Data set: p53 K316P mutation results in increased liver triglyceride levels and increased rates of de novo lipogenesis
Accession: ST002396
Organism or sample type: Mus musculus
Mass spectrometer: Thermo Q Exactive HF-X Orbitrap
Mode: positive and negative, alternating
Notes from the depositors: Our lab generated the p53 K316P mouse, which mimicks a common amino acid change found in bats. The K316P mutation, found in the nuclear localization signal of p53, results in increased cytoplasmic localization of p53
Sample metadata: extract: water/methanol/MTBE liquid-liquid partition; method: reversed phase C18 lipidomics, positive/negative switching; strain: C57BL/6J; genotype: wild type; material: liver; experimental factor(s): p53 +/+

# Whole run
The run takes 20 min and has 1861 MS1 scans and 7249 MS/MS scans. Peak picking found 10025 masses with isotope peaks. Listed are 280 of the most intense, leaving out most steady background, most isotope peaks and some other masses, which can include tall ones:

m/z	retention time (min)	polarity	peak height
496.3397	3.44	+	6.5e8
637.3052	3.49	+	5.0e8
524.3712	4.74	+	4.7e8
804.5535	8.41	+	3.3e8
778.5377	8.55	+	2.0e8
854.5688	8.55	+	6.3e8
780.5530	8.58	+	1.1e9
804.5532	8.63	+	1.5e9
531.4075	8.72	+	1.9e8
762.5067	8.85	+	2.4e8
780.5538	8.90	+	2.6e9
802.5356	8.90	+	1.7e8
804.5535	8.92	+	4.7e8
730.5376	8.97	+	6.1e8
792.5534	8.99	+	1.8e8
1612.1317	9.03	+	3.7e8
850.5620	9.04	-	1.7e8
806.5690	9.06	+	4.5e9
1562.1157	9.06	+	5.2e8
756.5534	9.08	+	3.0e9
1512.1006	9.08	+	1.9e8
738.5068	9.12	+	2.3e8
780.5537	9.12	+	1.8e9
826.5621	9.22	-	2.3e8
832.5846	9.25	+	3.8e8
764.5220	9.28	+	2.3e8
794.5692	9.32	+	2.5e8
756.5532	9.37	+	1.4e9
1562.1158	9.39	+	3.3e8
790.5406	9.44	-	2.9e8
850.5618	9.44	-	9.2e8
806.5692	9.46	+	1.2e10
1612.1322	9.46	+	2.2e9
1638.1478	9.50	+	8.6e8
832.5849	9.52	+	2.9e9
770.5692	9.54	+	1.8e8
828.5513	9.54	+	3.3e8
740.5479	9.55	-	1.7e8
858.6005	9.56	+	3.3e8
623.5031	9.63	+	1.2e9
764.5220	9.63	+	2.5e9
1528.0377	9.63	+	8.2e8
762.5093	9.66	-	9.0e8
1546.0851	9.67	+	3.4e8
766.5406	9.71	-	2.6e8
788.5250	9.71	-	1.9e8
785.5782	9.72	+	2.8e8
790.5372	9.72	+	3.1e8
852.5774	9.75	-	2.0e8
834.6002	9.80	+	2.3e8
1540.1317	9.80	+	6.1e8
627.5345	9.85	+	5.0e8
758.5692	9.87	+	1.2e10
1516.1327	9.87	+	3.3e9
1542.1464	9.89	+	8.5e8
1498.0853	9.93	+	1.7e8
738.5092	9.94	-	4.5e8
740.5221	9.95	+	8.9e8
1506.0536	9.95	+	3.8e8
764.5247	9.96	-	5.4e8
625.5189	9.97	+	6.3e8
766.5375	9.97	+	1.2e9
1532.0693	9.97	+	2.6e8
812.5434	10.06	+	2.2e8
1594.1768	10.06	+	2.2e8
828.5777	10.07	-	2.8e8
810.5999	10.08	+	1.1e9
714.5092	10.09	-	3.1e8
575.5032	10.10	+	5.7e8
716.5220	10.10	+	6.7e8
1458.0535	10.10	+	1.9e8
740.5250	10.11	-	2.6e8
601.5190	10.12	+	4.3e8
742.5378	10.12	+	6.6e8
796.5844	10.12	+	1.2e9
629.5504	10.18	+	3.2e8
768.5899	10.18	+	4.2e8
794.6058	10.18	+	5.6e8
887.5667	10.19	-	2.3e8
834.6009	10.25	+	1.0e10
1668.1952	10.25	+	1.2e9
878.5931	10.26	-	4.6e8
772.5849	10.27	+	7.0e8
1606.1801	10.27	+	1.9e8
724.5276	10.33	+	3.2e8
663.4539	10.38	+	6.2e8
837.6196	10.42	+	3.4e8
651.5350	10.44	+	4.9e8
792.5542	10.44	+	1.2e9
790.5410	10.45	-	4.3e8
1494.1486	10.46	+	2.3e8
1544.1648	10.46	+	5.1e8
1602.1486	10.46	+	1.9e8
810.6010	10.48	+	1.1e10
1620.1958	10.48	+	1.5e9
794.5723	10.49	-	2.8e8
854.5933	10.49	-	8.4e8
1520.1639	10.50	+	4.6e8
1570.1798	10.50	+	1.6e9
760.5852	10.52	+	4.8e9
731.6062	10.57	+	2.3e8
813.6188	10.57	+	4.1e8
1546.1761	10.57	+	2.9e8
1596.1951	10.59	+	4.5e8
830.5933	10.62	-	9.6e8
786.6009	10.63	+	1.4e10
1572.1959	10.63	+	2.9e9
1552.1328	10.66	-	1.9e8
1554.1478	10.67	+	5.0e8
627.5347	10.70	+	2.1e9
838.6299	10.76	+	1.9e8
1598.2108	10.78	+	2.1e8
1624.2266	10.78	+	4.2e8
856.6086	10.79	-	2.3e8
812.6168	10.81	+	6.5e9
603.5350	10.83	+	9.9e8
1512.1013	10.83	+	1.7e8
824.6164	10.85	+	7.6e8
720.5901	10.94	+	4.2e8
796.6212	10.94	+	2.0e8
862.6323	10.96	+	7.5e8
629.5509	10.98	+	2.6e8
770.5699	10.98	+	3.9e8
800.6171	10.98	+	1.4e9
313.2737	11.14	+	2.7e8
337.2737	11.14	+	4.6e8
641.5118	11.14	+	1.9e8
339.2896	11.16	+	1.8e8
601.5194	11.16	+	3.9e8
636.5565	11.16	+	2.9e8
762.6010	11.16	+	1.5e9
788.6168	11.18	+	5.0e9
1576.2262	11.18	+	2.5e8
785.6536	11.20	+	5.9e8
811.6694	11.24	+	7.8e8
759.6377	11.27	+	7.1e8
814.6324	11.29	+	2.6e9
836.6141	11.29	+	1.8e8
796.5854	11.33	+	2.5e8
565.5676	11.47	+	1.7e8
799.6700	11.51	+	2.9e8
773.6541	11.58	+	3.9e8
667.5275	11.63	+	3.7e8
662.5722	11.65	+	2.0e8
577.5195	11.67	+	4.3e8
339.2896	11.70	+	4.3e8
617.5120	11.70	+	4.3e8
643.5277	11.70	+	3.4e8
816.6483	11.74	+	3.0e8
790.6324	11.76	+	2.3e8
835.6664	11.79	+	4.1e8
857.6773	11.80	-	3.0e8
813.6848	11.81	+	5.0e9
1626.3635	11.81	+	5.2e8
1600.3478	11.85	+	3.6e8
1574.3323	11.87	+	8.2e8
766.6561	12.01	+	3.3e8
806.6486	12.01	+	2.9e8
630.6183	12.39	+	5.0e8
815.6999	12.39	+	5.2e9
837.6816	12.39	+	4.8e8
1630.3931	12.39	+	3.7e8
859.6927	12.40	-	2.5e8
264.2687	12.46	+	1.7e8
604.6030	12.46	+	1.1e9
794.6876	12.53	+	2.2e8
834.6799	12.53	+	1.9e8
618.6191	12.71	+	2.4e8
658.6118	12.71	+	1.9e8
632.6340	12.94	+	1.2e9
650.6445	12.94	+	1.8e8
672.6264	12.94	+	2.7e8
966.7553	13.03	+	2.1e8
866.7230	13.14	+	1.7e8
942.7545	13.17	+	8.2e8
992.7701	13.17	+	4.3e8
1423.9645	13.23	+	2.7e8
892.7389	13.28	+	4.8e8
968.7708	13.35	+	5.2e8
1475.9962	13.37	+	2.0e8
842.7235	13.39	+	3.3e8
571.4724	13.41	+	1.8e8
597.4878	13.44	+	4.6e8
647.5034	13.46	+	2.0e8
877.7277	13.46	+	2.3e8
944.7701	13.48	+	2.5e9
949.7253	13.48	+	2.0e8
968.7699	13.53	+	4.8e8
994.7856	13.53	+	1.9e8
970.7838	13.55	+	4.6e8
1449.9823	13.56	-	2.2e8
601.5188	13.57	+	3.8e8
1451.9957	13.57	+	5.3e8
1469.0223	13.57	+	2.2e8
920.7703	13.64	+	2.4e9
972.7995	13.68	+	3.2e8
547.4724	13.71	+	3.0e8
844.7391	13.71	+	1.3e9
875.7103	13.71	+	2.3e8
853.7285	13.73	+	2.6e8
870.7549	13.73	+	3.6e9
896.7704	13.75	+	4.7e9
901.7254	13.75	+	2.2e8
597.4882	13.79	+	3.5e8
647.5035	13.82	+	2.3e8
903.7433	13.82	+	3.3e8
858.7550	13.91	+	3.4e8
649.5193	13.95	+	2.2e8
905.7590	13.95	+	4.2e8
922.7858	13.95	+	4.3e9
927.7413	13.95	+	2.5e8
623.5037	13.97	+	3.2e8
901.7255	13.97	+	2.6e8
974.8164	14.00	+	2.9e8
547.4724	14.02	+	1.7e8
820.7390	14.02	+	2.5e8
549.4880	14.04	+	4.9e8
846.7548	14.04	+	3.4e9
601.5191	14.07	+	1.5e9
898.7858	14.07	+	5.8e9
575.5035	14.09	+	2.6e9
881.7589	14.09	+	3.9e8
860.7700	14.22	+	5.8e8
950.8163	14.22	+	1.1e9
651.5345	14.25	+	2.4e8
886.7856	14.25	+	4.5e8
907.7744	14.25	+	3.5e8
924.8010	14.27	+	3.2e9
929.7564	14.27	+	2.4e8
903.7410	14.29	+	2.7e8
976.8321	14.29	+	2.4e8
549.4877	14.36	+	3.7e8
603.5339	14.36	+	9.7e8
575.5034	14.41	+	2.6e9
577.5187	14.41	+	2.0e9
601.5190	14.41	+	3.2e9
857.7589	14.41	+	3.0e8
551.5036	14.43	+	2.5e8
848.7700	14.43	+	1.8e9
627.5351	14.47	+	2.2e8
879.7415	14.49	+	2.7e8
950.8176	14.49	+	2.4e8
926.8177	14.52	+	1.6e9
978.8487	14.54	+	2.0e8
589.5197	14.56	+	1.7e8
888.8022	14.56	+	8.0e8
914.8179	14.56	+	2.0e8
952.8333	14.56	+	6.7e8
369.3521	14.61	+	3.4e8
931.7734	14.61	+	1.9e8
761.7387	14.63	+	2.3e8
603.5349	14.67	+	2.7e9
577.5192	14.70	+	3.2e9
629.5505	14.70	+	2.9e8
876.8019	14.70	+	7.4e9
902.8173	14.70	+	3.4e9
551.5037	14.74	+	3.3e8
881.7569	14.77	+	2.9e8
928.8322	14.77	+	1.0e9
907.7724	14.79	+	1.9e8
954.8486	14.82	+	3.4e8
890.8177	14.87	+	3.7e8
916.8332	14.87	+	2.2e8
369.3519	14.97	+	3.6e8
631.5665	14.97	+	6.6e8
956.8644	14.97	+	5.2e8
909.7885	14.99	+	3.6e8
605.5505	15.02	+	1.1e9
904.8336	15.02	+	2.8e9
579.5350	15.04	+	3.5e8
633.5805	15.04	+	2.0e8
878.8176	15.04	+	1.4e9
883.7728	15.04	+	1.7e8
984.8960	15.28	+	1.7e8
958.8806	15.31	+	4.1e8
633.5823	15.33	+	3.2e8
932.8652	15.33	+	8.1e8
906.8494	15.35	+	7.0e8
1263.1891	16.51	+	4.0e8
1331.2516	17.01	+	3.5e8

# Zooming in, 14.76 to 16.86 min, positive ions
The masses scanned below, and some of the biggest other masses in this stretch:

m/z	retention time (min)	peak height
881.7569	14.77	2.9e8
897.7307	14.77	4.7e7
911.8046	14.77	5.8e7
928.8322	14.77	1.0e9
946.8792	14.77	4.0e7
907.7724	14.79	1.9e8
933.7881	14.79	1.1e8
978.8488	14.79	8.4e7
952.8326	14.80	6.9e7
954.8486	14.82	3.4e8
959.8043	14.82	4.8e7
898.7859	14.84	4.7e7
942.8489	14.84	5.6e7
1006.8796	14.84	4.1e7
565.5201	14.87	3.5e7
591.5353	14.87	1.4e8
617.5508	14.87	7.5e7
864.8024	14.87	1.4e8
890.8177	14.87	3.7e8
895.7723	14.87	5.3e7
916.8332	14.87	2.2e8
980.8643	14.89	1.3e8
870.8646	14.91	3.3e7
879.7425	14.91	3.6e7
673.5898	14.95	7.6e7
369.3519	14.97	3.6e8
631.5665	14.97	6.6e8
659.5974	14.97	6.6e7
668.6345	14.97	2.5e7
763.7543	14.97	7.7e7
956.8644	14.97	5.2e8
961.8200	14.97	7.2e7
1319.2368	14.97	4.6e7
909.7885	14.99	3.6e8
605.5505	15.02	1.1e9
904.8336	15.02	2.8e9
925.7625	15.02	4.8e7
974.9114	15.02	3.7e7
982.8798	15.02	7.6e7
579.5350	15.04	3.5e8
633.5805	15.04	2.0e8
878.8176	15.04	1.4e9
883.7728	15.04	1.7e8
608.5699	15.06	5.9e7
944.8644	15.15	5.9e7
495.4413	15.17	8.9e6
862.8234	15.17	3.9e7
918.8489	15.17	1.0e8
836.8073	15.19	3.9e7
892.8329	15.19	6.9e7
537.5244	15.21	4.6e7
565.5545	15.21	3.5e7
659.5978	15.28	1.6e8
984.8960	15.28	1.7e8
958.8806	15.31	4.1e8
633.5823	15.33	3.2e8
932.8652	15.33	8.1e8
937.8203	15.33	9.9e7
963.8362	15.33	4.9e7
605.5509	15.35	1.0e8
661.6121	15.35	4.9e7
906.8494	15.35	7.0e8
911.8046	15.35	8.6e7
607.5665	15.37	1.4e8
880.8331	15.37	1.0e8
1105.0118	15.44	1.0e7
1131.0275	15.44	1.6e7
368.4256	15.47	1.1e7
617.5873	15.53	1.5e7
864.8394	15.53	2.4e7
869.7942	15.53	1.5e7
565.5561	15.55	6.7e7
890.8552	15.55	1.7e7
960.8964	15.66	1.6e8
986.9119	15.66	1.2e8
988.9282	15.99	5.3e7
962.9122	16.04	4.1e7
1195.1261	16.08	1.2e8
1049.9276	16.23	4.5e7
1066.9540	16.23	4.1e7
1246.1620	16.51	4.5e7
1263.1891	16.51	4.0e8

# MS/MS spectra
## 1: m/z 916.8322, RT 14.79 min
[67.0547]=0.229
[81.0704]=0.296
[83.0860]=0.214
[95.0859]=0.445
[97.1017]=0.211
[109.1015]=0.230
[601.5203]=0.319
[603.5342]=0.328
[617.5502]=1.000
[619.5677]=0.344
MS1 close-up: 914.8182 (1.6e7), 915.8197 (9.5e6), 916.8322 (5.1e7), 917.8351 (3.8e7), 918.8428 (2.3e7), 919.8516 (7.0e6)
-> Lipid: TG 55:3 (C58H106O6, [M+NH4]+).
Peaks: 67.0547 C5H7+; 81.0704 C6H9+; 83.0860 C6H11+; 95.0859 C7H11+; 97.1017 C7H13+; 109.1015 C8H13+; 601.5203 C39H69O4+; 603.5342 C39H71O4+; 617.5502 C40H73O4+; 619.5677 C40H75O4+

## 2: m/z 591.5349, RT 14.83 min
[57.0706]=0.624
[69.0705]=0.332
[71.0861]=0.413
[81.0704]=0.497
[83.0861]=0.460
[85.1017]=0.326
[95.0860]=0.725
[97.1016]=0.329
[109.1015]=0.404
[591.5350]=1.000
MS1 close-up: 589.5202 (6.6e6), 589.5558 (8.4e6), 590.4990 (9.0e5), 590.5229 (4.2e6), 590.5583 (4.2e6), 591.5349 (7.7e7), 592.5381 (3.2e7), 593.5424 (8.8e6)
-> Composition C38H71O4+; not identified further. Likely class: Glycerolipids.
Peaks: 57.0706 C4H9+; 69.0705 C5H9+; 71.0861 C5H11+; 81.0704 C6H9+; 83.0861 C6H11+; 85.1017 C6H13+; 95.0860 C7H11+; 97.1016 C7H13+; 109.1015 C8H13+; 591.5350 precursor

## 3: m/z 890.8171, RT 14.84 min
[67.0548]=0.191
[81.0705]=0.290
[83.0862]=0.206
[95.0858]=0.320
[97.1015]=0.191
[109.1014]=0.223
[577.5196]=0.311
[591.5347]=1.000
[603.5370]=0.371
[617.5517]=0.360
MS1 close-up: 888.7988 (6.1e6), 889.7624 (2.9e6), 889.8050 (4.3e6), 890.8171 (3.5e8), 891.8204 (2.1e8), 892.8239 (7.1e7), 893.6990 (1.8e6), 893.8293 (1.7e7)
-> Lipid: TG 53:2 (C56H104O6, [M+NH4]+).
Peaks: 67.0548 C5H7+; 81.0705 C6H9+; 83.0862 C6H11+; 95.0858 C7H11+; 97.1015 C7H13+; 109.1014 C8H13+; 577.5196 C37H69O4+; 591.5347 C38H71O4+; 603.5370 C39H71O4+; 617.5517 C40H73O4+

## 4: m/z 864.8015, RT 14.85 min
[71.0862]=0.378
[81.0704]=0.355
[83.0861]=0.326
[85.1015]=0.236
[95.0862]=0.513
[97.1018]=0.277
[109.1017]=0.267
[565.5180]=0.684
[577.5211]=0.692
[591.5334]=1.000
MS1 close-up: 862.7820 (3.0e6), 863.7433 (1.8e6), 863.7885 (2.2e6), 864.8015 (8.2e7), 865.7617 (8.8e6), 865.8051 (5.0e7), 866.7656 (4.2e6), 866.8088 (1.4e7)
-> Lipid: TG 51:1 (C54H102O6, [M+NH4]+).
Peaks: 71.0862 C5H11+; 81.0704 C6H9+; 83.0861 C6H11+; 85.1015 C6H13+; 95.0862 C7H11+; 97.1018 C7H13+; 109.1017 C8H13+; 577.5211 C37H69O4+

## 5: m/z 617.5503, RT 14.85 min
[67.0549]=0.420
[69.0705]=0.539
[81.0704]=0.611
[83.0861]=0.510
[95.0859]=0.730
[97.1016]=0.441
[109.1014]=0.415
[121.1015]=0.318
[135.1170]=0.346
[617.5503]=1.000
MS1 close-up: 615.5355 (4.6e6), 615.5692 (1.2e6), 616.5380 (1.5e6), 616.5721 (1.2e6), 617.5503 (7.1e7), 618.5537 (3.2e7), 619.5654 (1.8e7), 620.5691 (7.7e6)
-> Elutes with scan 1, whose fragments include this mass, so it may be a piece formed before the scan. Going by this scan only: Composition C40H73O4+; not identified further.
Peaks: 67.0549 C5H7+; 69.0705 C5H9+; 81.0704 C6H9+; 83.0861 C6H11+; 95.0859 C7H11+; 97.1016 C7H13+; 109.1014 C8H13+; 121.1015 C9H13+; 135.1170 C10H15+; 617.5503 precursor

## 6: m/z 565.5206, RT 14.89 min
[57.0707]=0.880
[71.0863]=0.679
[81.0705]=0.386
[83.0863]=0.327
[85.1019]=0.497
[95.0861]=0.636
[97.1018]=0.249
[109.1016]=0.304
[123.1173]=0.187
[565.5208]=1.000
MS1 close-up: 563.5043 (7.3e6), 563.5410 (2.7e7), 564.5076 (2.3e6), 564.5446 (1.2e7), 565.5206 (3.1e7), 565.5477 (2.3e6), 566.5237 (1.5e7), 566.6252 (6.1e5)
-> Composition C36H69O4+; not identified further. Likely class: Glycerolipids.
Peaks: 57.0707 C4H9+; 71.0863 C5H11+; 81.0705 C6H9+; 83.0863 C6H11+; 85.1019 C6H13+; 95.0861 C7H11+; 97.1018 C7H13+; 109.1016 C8H13+; 123.1173 C9H15+; 565.5208 precursor

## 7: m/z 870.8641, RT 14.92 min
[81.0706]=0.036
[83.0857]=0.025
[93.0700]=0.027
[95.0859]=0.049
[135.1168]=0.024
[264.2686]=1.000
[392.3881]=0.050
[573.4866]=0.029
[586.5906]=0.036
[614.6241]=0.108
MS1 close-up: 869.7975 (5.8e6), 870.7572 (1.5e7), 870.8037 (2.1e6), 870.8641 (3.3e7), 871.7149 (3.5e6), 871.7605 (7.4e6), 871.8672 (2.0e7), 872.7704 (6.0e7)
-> C58H112NO3+; most likely C58H111NO3 as [M+H]+. No structure assigned.
Peaks: 95.0859 C7H11+; 264.2686 C18H34N+; 614.6241 C42H80NO+

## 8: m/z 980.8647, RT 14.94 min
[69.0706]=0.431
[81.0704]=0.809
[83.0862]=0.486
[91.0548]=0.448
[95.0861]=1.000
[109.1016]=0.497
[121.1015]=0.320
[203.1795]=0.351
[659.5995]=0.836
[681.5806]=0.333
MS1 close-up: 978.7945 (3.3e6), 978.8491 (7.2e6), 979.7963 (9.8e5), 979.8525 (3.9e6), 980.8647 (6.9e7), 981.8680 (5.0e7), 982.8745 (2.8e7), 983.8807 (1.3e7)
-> [M+NH4]+ of TG 60:6, C63H110O6 (rule-based lipid annotation).
Peaks: 69.0706 C5H9+; 81.0704 C6H9+; 83.0862 C6H11+; 91.0548 C7H7+; 95.0861 C7H11+; 109.1016 C8H13+; 121.1015 C9H13+; 203.1795 C15H23+; 659.5995 C43H79O4+

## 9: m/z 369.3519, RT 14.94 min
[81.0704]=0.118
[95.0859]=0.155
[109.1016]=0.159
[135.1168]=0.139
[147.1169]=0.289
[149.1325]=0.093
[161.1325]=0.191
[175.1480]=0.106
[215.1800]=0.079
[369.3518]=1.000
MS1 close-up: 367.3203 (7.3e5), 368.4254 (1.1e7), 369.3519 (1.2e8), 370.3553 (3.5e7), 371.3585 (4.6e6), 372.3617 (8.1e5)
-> Composition C27H45+; not identified further. Likely class: Steroids and steroid derivatives.
Peaks: 81.0704 C6H9+; 95.0859 C7H11+; 109.1016 C8H13+; 135.1168 C10H15+; 147.1169 C11H15+; 149.1325 C11H17+; 161.1325 C12H17+; 175.1480 C13H19+; 215.1800 C16H23+; 369.3518 precursor

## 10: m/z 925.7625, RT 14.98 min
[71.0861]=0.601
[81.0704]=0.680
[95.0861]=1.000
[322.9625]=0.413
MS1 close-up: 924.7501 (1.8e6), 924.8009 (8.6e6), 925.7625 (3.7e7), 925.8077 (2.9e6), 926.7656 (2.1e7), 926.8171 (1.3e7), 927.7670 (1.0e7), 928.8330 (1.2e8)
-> Tentative composition C57H106KO6+.
Peaks: 71.0861 C5H11+; 81.0704 C6H9+; 95.0861 C7H11+

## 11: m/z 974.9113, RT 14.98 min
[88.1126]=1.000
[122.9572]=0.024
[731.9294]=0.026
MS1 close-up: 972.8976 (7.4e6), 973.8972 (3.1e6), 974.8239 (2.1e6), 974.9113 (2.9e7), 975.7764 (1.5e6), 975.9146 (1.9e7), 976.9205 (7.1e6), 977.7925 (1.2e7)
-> Tentative composition C62H120NO6+. Likely class: Glycerolipids.

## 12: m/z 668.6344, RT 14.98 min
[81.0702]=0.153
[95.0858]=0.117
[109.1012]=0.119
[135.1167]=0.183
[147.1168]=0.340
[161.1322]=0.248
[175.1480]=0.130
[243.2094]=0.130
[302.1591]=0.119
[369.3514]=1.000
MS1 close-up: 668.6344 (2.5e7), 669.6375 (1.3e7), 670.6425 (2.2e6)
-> [M+NH4]+ of CE 18:1, C45H78O2 (rule-based lipid annotation).
Peaks: 81.0702 C6H9+; 95.0858 C7H11+; 109.1012 C8H13+; 135.1167 C10H15+; 147.1168 C11H15+; 161.1322 C12H17+; 175.1480 C13H19+; 369.3514 C27H45+

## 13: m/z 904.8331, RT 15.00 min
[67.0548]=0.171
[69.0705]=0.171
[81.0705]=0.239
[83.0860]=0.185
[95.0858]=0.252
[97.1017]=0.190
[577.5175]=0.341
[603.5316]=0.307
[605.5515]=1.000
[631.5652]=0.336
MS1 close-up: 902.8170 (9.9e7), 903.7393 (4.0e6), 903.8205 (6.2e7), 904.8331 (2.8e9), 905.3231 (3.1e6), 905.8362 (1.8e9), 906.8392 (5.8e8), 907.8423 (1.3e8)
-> Elutes with scan 10, and together they fit one molecule, C57H106O6, as [M+K]+ there and [M+NH4]+ here. Level 3: TG 54:2 | C57H106O6 | [M+NH4]+. Sum composition; the individual chains are not resolved.
Peaks: 67.0548 C5H7+; 69.0705 C5H9+; 81.0705 C6H9+; 83.0860 C6H11+; 95.0858 C7H11+; 97.1017 C7H13+; 605.5515 C39H73O4+

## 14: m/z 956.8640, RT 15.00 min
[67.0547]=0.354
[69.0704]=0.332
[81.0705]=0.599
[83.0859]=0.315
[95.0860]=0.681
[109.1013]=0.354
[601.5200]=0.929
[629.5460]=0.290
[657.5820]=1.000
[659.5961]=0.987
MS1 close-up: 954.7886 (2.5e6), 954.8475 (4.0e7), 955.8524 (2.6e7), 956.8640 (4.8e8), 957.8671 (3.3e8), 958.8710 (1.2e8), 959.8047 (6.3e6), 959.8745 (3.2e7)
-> Lipid: TG 58:4 (C61H110O6, [M+NH4]+).
Peaks: 67.0547 C5H7+; 69.0704 C5H9+; 81.0705 C6H9+; 83.0859 C6H11+; 95.0860 C7H11+; 109.1013 C8H13+; 601.5200 C39H69O4+; 657.5820 C43H77O4+

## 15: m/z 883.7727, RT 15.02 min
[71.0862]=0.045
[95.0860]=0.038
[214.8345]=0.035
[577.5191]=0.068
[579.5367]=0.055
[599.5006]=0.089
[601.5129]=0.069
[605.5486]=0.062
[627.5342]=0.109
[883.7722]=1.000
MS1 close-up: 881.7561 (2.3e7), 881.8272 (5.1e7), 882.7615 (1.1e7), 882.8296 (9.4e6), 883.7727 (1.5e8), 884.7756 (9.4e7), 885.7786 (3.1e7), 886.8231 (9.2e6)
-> C55H104NaO6+; most likely C55H104O6 as [M+Na]+. No structure assigned.
Peaks: 71.0862 C5H11+; 95.0860 C7H11+; 599.5006 C37H68NaO4+; 605.5486 C37H74NaO4+; 627.5342 C39H72NaO4+; 883.7722 precursor

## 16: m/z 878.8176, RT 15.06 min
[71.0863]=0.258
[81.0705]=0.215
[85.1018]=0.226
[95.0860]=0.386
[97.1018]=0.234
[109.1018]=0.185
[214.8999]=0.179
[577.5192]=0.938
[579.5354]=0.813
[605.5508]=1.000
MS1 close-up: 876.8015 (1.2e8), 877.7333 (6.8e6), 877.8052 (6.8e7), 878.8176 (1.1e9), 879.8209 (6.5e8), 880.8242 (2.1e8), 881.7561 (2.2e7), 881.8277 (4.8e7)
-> Elutes with scan 15, and the two masses fit one molecule, C55H104O6, as [M+Na]+ there and [M+NH4]+ here. [M+NH4]+ of TG 52:1, C55H104O6 (rule-based lipid annotation).
Peaks: 71.0863 C5H11+; 81.0705 C6H9+; 85.1018 C6H13+; 95.0860 C7H11+; 97.1018 C7H13+; 109.1018 C8H13+; 577.5192 C37H69O4+; 579.5354 C37H71O4+; 605.5508 C39H73O4+

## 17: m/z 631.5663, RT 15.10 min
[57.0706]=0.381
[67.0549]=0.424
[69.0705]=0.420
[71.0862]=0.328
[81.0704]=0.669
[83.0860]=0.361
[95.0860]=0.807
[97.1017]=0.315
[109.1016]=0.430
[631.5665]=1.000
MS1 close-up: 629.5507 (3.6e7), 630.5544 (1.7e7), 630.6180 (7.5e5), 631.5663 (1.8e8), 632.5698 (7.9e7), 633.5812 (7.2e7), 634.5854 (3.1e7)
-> Composition C41H75O4+; not identified further. Likely class: Glycerolipids.
Peaks: 57.0706 C4H9+; 67.0549 C5H7+; 69.0705 C5H9+; 71.0862 C5H11+; 81.0704 C6H9+; 83.0860 C6H11+; 95.0860 C7H11+; 97.1017 C7H13+; 109.1016 C8H13+; 631.5665 precursor

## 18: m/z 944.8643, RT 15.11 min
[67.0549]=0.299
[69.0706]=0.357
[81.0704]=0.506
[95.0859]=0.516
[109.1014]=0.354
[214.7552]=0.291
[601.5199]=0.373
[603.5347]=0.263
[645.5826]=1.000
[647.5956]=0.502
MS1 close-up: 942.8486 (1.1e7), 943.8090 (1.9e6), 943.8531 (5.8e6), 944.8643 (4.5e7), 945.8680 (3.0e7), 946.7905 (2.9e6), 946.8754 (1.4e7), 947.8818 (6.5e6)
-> Composition C60H114NO6+; not identified further. Likely class: Glycerolipids.
Peaks: 67.0549 C5H7+; 69.0706 C5H9+; 81.0704 C6H9+; 95.0859 C7H11+; 109.1014 C8H13+; 601.5199 C39H69O4+; 603.5347 C39H71O4+; 645.5826 C42H77O4+

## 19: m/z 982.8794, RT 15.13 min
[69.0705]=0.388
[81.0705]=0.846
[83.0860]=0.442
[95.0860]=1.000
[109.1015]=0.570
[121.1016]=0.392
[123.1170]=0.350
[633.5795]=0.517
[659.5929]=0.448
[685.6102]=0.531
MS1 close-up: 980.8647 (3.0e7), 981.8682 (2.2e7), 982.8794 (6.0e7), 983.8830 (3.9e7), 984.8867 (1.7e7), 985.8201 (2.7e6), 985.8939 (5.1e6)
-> Lipid: TG 60:5 (C63H112O6, [M+NH4]+).
Peaks: 69.0705 C5H9+; 81.0705 C6H9+; 83.0860 C6H11+; 95.0860 C7H11+; 109.1015 C8H13+; 121.1016 C9H13+; 123.1170 C9H15+

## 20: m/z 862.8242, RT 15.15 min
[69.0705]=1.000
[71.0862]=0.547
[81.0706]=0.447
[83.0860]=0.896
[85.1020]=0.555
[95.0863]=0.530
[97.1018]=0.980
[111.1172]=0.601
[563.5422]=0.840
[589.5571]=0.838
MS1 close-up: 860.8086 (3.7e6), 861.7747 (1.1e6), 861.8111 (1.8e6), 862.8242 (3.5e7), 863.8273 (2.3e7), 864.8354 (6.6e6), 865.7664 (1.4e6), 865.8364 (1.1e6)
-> C55H108NO5+; most likely C55H104O5 as [M+NH4]+. No structure assigned. Likely class: Glycerolipids.
Peaks: 69.0705 C5H9+; 71.0862 C5H11+; 81.0706 C6H9+; 83.0860 C6H11+; 85.1020 C6H13+; 95.0863 C7H11+; 97.1018 C7H13+; 111.1172 C8H15+; 563.5422 C37H71O3+; 589.5571 C39H73O3+

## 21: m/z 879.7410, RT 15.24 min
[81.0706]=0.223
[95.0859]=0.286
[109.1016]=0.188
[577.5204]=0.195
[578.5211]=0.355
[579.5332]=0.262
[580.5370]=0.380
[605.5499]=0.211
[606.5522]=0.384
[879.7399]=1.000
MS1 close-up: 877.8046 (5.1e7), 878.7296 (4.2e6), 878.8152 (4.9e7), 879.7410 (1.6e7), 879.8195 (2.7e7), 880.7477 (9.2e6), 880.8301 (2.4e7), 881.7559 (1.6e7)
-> Tentative composition C55H100NaO6+. Likely class: Glycerolipids. A better scan would help confirm this. The spectrum may be mixed.
Peaks: 81.0706 C6H9+; 95.0859 C7H11+; 109.1016 C8H13+; 579.5332 C35H72NaO4+; 879.7399 precursor

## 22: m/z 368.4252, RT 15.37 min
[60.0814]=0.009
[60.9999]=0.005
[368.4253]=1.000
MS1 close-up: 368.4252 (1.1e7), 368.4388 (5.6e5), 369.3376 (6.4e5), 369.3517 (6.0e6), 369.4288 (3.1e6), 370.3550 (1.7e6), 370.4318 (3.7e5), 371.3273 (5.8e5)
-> Tentative composition C25H54N+. Likely class: Organonitrogen compounds.
Peaks: 60.0814 C3H10N+; 368.4253 precursor

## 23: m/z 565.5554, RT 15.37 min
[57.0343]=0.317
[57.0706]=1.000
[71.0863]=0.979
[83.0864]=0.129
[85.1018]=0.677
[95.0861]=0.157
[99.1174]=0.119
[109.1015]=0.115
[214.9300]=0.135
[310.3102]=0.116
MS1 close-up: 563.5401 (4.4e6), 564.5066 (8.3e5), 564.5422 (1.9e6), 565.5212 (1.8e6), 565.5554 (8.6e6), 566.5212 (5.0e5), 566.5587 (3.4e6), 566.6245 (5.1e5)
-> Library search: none. Formula candidates: C37H73O3+ 0.87. The first would be C37H72O3 as [M+H]+. If C37H73O3+: assigned ions: 109.1015 C8H13+, 99.1174 C7H15+, 95.0861 C7H11+, 85.1018 C6H13+, 83.0864 C6H11+, 71.0863 C5H11+, 57.0706 C4H9+, 57.0343 C3H5O+.

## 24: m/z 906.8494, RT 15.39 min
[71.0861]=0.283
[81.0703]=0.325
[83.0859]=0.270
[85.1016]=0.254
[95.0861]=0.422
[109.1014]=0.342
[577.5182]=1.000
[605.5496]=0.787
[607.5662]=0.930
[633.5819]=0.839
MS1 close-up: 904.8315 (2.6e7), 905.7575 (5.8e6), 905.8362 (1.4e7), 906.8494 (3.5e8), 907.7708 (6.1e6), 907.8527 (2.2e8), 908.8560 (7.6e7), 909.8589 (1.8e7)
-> Level 3: TG 54:1 | C57H108O6 | [M+NH4]+.
Peaks: 71.0861 C5H11+; 81.0703 C6H9+; 83.0859 C6H11+; 85.1016 C6H13+; 95.0861 C7H11+; 109.1014 C8H13+; 607.5662 C39H75O4+; 633.5819 C41H77O4+

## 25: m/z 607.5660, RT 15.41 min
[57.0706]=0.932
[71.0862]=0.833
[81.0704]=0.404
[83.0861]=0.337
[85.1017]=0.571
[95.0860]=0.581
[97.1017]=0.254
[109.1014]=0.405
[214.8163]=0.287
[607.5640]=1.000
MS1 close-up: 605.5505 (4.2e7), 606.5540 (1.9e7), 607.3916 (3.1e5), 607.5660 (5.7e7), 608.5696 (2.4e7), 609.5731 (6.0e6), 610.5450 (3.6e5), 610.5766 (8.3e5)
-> Elutes with scan 24, whose fragments include this mass, so it may be a piece formed before the scan. Going by this scan only: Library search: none. Formula candidates: C39H75O4+ 0.90. The first would be C39H74O4 as [M+H]+. If C39H75O4+: fragment formulas: 109.1014 C8H13+, 97.1017 C7H13+, 95.0860 C7H11+, 85.1017 C6H13+, 83.0861 C6H11+, 81.0704 C6H9+, 71.0862 C5H11+, 57.0706 C4H9+.

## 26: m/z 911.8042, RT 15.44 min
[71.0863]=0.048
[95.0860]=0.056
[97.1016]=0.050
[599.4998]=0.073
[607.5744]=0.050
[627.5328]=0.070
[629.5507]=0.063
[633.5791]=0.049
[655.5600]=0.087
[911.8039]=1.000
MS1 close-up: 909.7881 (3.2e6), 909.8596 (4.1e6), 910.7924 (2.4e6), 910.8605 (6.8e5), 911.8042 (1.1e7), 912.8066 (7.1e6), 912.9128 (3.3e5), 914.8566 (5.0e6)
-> Elutes with scan 24, and together they fit one molecule, C57H108O6, as [M+NH4]+ there and [M+Na]+ here. The ion is then C57H108NaO6+.
Peaks: 71.0863 C5H11+; 95.0860 C7H11+; 97.1016 C7H13+; 627.5328 C39H72NaO4+; 633.5791 C39H78NaO4+; 911.8039 precursor

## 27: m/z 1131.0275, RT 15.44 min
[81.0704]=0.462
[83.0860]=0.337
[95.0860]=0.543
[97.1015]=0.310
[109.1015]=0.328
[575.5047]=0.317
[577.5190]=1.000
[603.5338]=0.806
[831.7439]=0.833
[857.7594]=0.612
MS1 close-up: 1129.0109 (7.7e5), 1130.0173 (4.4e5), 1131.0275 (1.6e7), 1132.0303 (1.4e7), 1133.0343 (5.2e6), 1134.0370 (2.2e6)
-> Tentative composition C71H136NO8+.
Peaks: 81.0704 C6H9+; 83.0860 C6H11+; 95.0860 C7H11+; 97.1015 C7H13+; 109.1015 C8H13+; 831.7439 C53H99O6+; 857.7594 C55H101O6+

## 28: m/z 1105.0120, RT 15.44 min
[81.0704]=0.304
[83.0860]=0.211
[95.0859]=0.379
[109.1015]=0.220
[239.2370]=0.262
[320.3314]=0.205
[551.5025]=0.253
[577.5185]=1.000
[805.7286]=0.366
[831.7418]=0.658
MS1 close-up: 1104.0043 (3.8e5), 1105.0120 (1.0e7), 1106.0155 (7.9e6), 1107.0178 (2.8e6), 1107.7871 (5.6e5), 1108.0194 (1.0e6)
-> Composition C69H134NO8+; not identified further. Likely class: Glycerolipids.
Peaks: 81.0704 C6H9+; 83.0860 C6H11+; 95.0859 C7H11+; 109.1015 C8H13+; 239.2370 C16H31O+; 320.3314 C22H42N+; 805.7286 C51H97O6+

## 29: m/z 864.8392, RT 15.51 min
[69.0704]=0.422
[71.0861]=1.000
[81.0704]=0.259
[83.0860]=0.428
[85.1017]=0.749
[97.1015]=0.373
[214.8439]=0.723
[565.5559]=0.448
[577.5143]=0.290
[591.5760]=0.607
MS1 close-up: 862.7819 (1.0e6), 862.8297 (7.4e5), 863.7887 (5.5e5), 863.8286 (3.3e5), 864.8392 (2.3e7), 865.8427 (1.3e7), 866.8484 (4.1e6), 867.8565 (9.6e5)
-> Tentative composition C55H110NO5+.
Peaks: 69.0704 C5H9+; 71.0861 C5H11+; 81.0704 C6H9+; 83.0860 C6H11+; 85.1017 C6H13+; 97.1015 C7H13+; 565.5559 C37H73O3+

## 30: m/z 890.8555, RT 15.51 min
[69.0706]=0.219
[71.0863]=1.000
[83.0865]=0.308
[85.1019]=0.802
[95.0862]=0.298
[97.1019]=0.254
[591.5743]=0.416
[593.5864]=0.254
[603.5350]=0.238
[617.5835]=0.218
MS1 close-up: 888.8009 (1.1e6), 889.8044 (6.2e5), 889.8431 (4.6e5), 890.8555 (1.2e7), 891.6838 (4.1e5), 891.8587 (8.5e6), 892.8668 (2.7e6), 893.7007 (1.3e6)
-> Tentative composition C57H112NO5+.
Peaks: 69.0706 C5H9+; 71.0863 C5H11+; 83.0865 C6H11+; 85.1019 C6H13+; 95.0862 C7H11+; 97.1019 C7H13+; 591.5743 C39H75O3+; 593.5864 C39H77O3+

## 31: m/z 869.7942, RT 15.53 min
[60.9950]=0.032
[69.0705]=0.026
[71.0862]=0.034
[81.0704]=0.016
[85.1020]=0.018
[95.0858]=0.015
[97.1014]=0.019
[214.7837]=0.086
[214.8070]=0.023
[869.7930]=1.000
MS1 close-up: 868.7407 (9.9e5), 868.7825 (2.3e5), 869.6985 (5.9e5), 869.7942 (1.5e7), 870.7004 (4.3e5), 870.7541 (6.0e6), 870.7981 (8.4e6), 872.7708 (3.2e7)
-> Tentative composition C55H106NaO5+. Another ion of the same compound would help confirm this.
Peaks: 69.0705 C5H9+; 71.0862 C5H11+; 81.0704 C6H9+; 85.1020 C6H13+; 95.0858 C7H11+; 97.1014 C7H13+; 869.7930 precursor

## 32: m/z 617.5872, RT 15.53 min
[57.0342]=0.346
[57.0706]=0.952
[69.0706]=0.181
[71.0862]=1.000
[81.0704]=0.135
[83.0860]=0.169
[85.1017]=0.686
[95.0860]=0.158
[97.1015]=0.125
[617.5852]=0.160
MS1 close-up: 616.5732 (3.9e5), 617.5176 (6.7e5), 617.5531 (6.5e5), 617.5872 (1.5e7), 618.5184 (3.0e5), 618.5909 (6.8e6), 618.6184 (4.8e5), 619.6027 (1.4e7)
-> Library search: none. Formula candidates: C41H77O3+ 0.89. The first would be C41H76O3 as [M+H]+. If C41H77O3+: assigned ions: 97.1015 C7H13+, 95.0860 C7H11+, 85.1017 C6H13+, 83.0860 C6H11+, 81.0704 C6H9+, 71.0862 C5H11+, 69.0706 C5H9+, 57.0706 C4H9+, 57.0342 C3H5O+.

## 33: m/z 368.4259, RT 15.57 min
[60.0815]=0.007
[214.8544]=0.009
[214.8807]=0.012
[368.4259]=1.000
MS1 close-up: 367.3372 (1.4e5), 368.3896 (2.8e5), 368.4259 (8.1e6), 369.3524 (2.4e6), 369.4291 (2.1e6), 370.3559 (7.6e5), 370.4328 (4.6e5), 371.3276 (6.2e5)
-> Tentative composition C25H54N+. A better scan would help confirm this.

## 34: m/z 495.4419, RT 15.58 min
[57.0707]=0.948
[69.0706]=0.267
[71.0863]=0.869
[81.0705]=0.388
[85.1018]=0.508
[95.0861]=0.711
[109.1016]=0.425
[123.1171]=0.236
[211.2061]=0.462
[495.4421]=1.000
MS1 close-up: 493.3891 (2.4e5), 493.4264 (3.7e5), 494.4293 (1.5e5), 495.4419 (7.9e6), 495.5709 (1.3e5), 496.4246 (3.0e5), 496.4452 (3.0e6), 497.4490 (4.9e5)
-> Tentative composition C31H59O4+.
Peaks: 57.0707 C4H9+; 69.0706 C5H9+; 71.0863 C5H11+; 81.0705 C6H9+; 85.1018 C6H13+; 95.0861 C7H11+; 109.1016 C8H13+; 123.1171 C9H15+; 211.2061 C14H27O+; 495.4421 precursor

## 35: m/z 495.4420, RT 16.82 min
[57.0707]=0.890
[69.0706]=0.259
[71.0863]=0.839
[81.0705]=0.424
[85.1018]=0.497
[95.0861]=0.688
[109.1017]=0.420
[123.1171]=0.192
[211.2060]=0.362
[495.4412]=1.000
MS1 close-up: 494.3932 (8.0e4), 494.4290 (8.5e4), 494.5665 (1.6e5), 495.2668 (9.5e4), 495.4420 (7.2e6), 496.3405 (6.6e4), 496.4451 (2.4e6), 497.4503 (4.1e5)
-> Tentative composition C31H59O4+.
Peaks: 57.0707 C4H9+; 69.0706 C5H9+; 71.0863 C5H11+; 81.0705 C6H9+; 85.1018 C6H13+; 95.0861 C7H11+; 109.1017 C8H13+; 123.1171 C9H15+; 211.2060 C14H27O+; 495.4412 precursor

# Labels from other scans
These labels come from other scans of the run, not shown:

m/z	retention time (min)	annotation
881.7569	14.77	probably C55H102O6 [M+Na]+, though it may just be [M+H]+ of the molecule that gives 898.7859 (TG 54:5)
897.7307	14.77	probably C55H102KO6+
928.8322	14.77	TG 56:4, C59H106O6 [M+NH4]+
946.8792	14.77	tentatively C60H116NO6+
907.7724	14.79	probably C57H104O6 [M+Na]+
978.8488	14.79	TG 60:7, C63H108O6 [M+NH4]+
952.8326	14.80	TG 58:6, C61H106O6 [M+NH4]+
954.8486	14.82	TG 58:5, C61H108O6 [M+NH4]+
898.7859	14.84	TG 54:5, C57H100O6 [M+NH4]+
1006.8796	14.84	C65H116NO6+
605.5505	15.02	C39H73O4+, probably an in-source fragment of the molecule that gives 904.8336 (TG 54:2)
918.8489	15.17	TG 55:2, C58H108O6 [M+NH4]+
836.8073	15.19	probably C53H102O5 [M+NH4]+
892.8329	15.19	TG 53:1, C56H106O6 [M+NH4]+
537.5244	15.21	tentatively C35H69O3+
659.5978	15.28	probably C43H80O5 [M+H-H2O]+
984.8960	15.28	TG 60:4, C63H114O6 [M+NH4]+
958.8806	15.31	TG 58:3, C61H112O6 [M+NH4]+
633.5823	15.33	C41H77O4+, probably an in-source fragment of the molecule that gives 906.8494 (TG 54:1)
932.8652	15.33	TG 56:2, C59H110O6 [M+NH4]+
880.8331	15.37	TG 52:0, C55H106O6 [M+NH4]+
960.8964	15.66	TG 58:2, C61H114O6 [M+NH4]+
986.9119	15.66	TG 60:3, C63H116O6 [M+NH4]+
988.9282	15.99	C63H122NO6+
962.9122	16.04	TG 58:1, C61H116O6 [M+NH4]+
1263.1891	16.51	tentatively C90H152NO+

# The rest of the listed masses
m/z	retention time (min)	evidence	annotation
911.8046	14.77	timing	probably [M+H]+ of the molecule that gives 928.8322 (TG 56:4)
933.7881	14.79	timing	probably [M+Na]+ of the molecule that gives 928.8322 (TG 56:4)
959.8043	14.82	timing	probably [M+Na]+ of the molecule that gives 954.8486 (TG 58:5)
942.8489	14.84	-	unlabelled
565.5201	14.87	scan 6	C36H69O4+
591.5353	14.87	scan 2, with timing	C38H71O4+, probably an in-source fragment of the molecule that gives 890.8177 (TG 53:2)
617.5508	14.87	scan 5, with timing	C40H73O4+, probably an in-source fragment of the molecule that gives 890.8177 (TG 53:2)
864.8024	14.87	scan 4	TG 51:1, C54H102O6 [M+NH4]+
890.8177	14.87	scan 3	TG 53:2, C56H104O6 [M+NH4]+
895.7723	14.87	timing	probably [M+Na]+ of the molecule that gives 890.8177 (TG 53:2)
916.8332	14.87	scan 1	TG 55:3, C58H106O6 [M+NH4]+
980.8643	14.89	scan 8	TG 60:6, C63H110O6 [M+NH4]+
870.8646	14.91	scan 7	probably C58H111NO3 [M+H]+
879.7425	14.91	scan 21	tentatively C55H100NaO6+ (the spectrum may be mixed)
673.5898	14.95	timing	probably [M+Na]+ of the molecule that gives 668.6345 (CE 18:1)
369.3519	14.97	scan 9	C27H45+
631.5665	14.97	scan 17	C41H75O4+
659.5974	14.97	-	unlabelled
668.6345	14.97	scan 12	CE 18:1, C45H78O2 [M+NH4]+
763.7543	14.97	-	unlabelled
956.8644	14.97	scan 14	TG 58:4, C61H110O6 [M+NH4]+
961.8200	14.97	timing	probably [M+Na]+ of the molecule that gives 956.8644 (TG 58:4)
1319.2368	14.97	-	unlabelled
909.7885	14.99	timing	probably [M+Na]+ of the molecule that gives 904.8336 (TG 54:2)
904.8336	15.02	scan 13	TG 54:2, C57H106O6 [M+NH4]+
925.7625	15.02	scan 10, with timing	probably [M+K]+ of the molecule that gives 904.8336 (TG 54:2)
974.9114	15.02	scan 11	tentatively C62H120NO6+
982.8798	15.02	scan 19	TG 60:5, C63H112O6 [M+NH4]+
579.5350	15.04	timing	probably an in-source fragment of the molecule that gives 878.8176 (TG 52:1)
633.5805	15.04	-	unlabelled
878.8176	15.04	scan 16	TG 52:1, C55H104O6 [M+NH4]+
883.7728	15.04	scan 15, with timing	probably [M+Na]+ of the molecule that gives 878.8176 (TG 52:1)
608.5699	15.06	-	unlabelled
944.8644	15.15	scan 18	C60H114NO6+
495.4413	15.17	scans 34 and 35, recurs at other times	tentatively C31H59O4+ (perhaps background, or a peak's tail)
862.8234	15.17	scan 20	probably C55H104O5 [M+NH4]+
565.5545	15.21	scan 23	unlabelled
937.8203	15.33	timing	probably [M+Na]+ of the molecule that gives 932.8652 (TG 56:2)
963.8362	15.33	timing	probably [M+Na]+ of the molecule that gives 958.8806 (TG 58:3)
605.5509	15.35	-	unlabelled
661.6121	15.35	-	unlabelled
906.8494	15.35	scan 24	TG 54:1, C57H108O6 [M+NH4]+
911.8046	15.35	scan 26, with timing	probably [M+Na]+ of the molecule that gives 906.8494 (TG 54:1)
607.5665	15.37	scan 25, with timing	probably an in-source fragment of the molecule that gives 906.8494 (TG 54:1)
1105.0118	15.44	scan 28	C69H134NO8+
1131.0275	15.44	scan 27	tentatively C71H136NO8+
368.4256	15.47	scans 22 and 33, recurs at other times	tentatively C25H54N+ (perhaps background, or a peak's tail)
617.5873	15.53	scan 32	unlabelled
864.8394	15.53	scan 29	tentatively C55H110NO5+
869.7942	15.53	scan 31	tentatively C55H106NaO5+
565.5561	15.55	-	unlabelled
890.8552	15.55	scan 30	tentatively C57H112NO5+
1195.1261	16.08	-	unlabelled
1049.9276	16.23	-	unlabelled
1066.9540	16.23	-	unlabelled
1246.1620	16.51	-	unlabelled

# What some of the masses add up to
- At 14.77 min, 3 masses probably come from one molecule, TG 56:4 (C59H106O6): 928.8322 [M+NH4]+, 911.8046 [M+H]+ and 933.7881 [M+Na]+.
- At 14.82 min, 2 masses probably come from one molecule, TG 58:5 (C61H108O6): 954.8486 [M+NH4]+ and 959.8043 [M+Na]+.
- At 14.87 min, 4 masses probably come from one molecule, TG 53:2 (C56H104O6): 890.8177 [M+NH4]+, 895.7723 [M+Na]+, 591.5353 fragment and 617.5508 fragment.
- At 14.97 min, 2 masses probably come from one molecule, TG 58:4 (C61H110O6): 956.8644 [M+NH4]+ and 961.8200 [M+Na]+.
- At 14.97 min, 2 masses probably come from one molecule, CE 18:1 (C45H78O2): 668.6345 [M+NH4]+ and 673.5898 [M+Na]+.
- At 15.02 min, 4 masses probably come from one molecule, TG 54:2 (C57H106O6): 904.8336 [M+NH4]+, 909.7885 [M+Na]+, 925.7625 [M+K]+ and 605.5505 fragment.
- At 15.04 min, 3 masses probably come from one molecule, TG 52:1 (C55H104O6): 878.8176 [M+NH4]+, 883.7728 [M+Na]+ and 579.5350 fragment.
- At 15.31 min, 2 masses probably come from one molecule, TG 58:3 (C61H112O6): 958.8806 [M+NH4]+ and 963.8362 [M+Na]+.
- At 15.33 min, 2 masses probably come from one molecule, TG 56:2 (C59H110O6): 932.8652 [M+NH4]+ and 937.8203 [M+Na]+.
- At 15.35 min, 4 masses probably come from one molecule, TG 54:1 (C57H108O6): 906.8494 [M+NH4]+, 911.8046 [M+Na]+, 607.5665 fragment and 633.5823 fragment.